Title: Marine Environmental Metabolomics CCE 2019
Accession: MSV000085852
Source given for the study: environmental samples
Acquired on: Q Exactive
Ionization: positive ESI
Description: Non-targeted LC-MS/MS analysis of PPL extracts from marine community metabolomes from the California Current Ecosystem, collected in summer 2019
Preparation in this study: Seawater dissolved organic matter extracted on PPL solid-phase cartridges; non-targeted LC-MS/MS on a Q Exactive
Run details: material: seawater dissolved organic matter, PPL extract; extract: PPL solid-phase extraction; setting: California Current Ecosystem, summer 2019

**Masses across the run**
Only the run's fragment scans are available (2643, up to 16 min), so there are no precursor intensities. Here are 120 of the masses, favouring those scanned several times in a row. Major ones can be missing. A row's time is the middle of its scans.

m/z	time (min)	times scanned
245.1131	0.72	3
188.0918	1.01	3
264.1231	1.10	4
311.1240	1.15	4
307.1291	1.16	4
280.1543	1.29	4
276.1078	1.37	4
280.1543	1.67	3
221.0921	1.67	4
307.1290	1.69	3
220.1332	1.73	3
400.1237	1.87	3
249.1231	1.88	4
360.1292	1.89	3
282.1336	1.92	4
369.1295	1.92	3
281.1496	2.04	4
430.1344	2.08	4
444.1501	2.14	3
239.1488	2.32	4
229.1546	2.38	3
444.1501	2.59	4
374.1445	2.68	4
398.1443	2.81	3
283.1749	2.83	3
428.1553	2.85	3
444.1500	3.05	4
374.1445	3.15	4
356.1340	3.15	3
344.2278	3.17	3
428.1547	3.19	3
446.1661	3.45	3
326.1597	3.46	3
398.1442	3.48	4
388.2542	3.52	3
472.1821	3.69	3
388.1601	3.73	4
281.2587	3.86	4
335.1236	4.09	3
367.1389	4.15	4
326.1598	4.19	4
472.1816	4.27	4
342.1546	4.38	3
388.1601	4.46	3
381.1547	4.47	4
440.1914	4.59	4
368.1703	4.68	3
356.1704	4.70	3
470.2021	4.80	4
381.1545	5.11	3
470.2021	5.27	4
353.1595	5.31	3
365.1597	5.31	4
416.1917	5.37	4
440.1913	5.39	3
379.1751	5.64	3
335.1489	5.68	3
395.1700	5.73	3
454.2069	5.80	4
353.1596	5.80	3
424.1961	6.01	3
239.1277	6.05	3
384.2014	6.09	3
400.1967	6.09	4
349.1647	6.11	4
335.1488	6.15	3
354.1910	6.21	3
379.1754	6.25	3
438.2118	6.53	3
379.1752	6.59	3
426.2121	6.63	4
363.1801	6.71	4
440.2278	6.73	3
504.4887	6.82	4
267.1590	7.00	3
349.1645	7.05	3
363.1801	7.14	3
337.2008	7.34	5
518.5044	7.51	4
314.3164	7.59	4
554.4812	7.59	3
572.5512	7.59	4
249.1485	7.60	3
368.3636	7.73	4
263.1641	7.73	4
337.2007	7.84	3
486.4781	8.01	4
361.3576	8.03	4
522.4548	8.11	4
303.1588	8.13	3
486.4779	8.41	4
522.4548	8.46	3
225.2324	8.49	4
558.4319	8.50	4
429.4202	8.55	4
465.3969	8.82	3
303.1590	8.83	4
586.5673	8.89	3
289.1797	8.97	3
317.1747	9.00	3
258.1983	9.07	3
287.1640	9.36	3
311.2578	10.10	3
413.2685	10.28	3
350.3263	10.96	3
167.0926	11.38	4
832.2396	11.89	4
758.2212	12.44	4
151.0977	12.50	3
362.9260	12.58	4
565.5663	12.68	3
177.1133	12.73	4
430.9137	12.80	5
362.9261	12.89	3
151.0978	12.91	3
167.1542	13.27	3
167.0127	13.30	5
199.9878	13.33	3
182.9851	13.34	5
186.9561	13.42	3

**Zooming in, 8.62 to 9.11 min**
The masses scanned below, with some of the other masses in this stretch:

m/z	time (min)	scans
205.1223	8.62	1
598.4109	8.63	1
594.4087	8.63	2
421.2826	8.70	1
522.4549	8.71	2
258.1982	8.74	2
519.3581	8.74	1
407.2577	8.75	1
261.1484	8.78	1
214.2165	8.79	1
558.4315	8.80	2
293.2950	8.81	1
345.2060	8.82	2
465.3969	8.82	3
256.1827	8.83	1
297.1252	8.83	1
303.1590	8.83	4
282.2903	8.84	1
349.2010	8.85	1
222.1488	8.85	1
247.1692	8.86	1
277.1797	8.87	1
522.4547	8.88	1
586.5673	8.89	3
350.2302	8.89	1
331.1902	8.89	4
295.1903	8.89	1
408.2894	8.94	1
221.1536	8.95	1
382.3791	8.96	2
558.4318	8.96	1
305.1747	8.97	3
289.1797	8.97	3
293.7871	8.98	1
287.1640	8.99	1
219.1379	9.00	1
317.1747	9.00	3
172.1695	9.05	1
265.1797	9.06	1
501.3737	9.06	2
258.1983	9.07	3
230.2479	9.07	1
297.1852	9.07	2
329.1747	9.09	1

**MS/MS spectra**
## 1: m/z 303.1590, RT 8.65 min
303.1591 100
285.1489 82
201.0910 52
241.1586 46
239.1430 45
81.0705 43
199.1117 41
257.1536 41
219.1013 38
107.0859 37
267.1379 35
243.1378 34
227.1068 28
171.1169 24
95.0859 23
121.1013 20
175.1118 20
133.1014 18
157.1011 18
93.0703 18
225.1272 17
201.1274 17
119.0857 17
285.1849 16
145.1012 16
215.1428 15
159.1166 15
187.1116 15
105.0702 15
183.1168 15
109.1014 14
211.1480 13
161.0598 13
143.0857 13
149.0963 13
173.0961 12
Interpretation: Composition C18H23O4+; not identified further. (p = 1.00)

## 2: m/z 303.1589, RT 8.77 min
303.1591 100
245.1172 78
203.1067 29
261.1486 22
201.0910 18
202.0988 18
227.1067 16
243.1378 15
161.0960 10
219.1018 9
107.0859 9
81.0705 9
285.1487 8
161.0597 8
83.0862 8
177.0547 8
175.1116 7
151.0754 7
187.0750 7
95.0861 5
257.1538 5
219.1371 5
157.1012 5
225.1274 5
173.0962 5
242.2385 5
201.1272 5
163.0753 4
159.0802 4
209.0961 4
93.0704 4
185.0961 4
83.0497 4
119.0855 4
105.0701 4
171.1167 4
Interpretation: Composition C18H23O4+; not identified further. (p = 1.00)

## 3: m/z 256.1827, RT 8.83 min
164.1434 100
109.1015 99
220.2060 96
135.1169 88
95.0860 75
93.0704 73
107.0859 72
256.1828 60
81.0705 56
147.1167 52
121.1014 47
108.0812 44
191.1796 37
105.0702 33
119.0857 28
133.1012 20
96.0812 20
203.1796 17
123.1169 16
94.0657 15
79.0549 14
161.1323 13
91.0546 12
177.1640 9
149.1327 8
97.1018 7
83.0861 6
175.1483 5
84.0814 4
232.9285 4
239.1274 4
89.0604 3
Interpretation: Mass differences fit HCl to 220.2060. Ion formula probably C15H27ClN+. (p = 0.61)

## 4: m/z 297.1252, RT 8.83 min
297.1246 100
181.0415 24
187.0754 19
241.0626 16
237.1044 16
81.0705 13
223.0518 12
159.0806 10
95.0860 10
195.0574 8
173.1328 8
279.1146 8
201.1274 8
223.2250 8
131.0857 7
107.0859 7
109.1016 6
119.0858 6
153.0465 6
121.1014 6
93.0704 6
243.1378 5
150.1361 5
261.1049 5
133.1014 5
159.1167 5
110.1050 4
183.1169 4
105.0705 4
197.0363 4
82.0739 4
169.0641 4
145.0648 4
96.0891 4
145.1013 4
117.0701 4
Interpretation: Mass differences fit H2O to 279.1146, 2 H2O to 261.1049, C4H8 to 241.0626, C2H4O2 to 237.1044. Ion formula probably C16H22ClO3+. (p = 0.65)

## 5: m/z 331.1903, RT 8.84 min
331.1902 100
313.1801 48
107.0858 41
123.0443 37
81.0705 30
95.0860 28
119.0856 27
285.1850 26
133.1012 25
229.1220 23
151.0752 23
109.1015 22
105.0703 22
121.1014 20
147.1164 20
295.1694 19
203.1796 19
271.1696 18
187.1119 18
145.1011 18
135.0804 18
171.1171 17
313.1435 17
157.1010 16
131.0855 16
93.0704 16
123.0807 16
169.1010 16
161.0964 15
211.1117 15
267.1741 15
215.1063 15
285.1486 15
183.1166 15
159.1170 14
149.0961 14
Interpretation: Level 4: C20H27O4+.

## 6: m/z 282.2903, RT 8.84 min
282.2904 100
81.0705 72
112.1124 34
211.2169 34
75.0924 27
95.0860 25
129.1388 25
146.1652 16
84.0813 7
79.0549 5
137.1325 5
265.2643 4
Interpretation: Ion C17H36N3+, likely [M+H]+ of C17H35N3; structure open. (p = 0.99).
Chance of each structure for C17H35N3 [M+H]+:
  CC(C)=CCCC(C)=CCNCCCNCCCCN (in silico): 0.08
  CC(C)=CCCC(C)=CCNCCCCNCCCN (in silico): 0.06
  something else: 0.86

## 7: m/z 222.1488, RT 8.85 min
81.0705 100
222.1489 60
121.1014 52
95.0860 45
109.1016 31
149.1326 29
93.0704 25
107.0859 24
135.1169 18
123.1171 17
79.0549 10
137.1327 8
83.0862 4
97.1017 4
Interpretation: Composition C13H20NO2+; not identified further. (p = 0.99)

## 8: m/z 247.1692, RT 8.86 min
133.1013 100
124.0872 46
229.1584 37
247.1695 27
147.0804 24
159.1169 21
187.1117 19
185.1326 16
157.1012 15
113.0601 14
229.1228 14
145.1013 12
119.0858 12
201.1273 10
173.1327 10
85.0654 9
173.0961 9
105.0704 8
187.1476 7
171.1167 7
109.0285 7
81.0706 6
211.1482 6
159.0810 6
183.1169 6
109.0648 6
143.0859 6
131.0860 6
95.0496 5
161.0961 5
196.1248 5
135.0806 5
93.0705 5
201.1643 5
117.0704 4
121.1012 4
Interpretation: Composition C16H23O2+; not identified further. (p = 1.00)

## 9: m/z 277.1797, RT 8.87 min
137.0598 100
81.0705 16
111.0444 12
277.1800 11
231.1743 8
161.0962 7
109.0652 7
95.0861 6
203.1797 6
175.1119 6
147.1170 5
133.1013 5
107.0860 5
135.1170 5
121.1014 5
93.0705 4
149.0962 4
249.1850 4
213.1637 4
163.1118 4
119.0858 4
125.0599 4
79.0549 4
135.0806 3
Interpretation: Composition C17H25O3+; not identified further. (p = 1.00)

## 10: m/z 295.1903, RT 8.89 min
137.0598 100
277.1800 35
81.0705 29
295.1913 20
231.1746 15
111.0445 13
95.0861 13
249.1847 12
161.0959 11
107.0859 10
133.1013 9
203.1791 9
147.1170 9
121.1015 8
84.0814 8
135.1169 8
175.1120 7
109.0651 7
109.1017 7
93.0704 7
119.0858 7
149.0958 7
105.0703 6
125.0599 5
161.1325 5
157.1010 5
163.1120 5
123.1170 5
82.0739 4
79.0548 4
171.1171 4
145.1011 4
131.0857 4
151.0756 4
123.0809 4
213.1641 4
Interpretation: Ion C17H27O4+, likely [M+H]+ of C17H26O4; structure open. (p = 0.84)

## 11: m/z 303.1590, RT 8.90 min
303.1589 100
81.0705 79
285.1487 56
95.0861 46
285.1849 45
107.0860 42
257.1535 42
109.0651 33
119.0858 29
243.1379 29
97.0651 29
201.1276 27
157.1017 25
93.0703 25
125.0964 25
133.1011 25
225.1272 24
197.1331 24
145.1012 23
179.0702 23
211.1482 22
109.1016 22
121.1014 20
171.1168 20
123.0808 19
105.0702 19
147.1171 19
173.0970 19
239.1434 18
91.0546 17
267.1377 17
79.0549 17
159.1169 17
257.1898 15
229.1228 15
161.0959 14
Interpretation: Composition C18H23O4+; not identified further. (p = 0.99)

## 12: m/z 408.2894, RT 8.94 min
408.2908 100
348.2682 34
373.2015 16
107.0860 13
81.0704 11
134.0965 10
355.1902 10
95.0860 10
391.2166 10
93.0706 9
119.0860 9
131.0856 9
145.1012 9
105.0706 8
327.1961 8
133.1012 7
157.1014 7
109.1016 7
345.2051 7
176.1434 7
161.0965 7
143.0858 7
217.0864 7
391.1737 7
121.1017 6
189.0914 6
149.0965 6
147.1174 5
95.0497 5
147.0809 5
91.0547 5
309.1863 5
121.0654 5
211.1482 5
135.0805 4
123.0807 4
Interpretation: Ion formula probably C27H38NO2+. (p = 0.81)

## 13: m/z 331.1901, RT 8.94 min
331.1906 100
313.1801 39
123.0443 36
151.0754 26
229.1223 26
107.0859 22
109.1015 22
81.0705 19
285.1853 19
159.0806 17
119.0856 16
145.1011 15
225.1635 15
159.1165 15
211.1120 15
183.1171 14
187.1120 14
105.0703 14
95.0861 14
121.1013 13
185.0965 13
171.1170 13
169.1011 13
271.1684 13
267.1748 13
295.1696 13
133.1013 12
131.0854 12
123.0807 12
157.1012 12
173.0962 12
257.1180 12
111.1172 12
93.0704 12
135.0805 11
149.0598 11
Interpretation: Composition C20H27O4+; not identified further. (p = 1.00)

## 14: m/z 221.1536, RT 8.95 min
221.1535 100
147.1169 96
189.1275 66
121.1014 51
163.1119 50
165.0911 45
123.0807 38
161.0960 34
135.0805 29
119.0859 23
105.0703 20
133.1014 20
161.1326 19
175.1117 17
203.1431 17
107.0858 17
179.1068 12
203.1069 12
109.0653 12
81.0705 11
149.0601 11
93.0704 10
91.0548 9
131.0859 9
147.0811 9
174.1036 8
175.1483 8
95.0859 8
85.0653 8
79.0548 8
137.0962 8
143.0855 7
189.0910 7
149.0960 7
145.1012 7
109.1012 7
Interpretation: Composition C14H21O2+; not identified further. (p = 1.00)

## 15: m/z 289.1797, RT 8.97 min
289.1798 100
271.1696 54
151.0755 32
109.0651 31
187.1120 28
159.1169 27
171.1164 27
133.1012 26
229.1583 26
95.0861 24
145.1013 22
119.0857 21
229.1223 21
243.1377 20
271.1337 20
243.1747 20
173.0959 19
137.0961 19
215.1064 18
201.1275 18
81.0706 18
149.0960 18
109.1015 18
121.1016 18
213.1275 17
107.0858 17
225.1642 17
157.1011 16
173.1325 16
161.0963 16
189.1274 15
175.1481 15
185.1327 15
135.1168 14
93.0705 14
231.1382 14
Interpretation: Composition C18H25O3+; not identified further. (p = 1.00)

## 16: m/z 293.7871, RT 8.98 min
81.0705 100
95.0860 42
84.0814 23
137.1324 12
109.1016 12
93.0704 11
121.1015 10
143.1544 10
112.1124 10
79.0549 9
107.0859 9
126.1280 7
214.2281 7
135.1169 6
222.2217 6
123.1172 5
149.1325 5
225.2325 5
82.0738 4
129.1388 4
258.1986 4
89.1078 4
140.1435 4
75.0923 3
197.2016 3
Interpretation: Low-mass fragments fit 93.0704 C7H9+, 84.0814 C5H10N+, 81.0705 C6H9+, 79.0549 C6H7+. No confident formula. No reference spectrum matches.

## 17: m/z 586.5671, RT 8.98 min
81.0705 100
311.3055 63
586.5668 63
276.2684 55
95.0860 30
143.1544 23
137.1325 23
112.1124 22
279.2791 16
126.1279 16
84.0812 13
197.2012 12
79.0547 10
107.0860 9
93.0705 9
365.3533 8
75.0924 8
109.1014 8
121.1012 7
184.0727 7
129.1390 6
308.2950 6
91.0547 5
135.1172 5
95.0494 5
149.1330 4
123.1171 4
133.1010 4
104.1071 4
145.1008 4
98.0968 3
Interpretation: Low-mass fragments fit 143.1544 C8H19N2+, 137.1325 C10H17+, 112.1124 C7H14N+, 95.0860 C7H11+, 81.0705 C6H9+. No confident formula. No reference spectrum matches.

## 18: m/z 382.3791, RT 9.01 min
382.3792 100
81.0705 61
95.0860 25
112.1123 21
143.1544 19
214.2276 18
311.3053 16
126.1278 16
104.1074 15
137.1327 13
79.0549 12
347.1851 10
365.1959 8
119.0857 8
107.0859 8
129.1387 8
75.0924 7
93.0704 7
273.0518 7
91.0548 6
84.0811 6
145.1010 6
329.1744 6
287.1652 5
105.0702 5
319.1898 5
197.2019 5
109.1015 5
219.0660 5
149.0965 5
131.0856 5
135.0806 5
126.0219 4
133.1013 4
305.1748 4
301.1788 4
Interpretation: Low-mass fragments fit 143.1544 C8H19N2+, 126.1278 C8H16N+, 112.1123 C7H14N+, 95.0860 C7H11+, 81.0705 C6H9+. Candidate ion formulas, none certain: C23H48N3O+, score 0.48. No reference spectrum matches.

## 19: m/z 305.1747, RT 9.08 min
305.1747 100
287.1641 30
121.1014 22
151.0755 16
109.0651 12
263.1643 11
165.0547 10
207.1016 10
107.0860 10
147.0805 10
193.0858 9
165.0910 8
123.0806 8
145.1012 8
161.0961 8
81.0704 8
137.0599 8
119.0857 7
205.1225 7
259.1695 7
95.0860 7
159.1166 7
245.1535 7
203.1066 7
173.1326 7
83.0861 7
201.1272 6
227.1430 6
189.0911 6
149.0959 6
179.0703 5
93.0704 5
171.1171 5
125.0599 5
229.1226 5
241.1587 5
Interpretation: Composition C18H25O4+; not identified further. (p = 1.00)

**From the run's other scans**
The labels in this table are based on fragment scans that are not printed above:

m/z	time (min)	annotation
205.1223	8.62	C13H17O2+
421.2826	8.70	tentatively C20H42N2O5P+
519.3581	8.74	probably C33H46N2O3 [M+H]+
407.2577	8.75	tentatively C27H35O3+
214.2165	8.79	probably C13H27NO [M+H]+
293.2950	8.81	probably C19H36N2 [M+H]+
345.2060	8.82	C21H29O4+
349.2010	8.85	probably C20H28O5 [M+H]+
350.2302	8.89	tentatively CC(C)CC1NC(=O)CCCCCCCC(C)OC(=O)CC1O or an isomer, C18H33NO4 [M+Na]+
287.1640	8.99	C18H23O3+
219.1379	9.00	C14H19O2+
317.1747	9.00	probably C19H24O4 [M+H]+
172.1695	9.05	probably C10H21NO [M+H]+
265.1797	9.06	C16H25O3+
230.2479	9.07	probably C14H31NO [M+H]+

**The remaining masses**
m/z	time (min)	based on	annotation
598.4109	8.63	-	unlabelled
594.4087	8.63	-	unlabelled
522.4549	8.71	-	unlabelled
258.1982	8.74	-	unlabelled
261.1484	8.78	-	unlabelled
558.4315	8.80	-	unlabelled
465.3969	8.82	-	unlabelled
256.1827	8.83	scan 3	tentatively C15H27ClN+
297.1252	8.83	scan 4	tentatively C16H22ClO3+
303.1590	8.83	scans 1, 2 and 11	C18H23O4+
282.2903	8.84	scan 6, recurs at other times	probably C17H35N3 [M+H]+ (perhaps background, or a peak's tail)
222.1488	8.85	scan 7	C13H20NO2+
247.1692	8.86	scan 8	C16H23O2+
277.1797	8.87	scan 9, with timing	probably [M+H-H2O]+ of the molecule that gives 295.1903 (C17H26O4)
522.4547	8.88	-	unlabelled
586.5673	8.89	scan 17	unlabelled
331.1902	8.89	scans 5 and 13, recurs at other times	C20H27O4+ (perhaps background, or a peak's tail)
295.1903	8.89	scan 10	probably C17H26O4 [M+H]+
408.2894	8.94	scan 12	tentatively C27H38NO2+
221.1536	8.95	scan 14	C14H21O2+
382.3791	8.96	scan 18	unlabelled
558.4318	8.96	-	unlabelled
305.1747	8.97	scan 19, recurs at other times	C18H25O4+ (perhaps background, or a peak's tail)
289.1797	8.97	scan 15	C18H25O3+
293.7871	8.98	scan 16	unlabelled
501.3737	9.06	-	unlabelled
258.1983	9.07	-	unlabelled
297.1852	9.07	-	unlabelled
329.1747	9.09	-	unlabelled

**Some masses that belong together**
- At 8.89 min, 2 masses probably come from one molecule, C17H26O4: 295.1903 [M+H]+ and 277.1797 [M+H-H2O]+.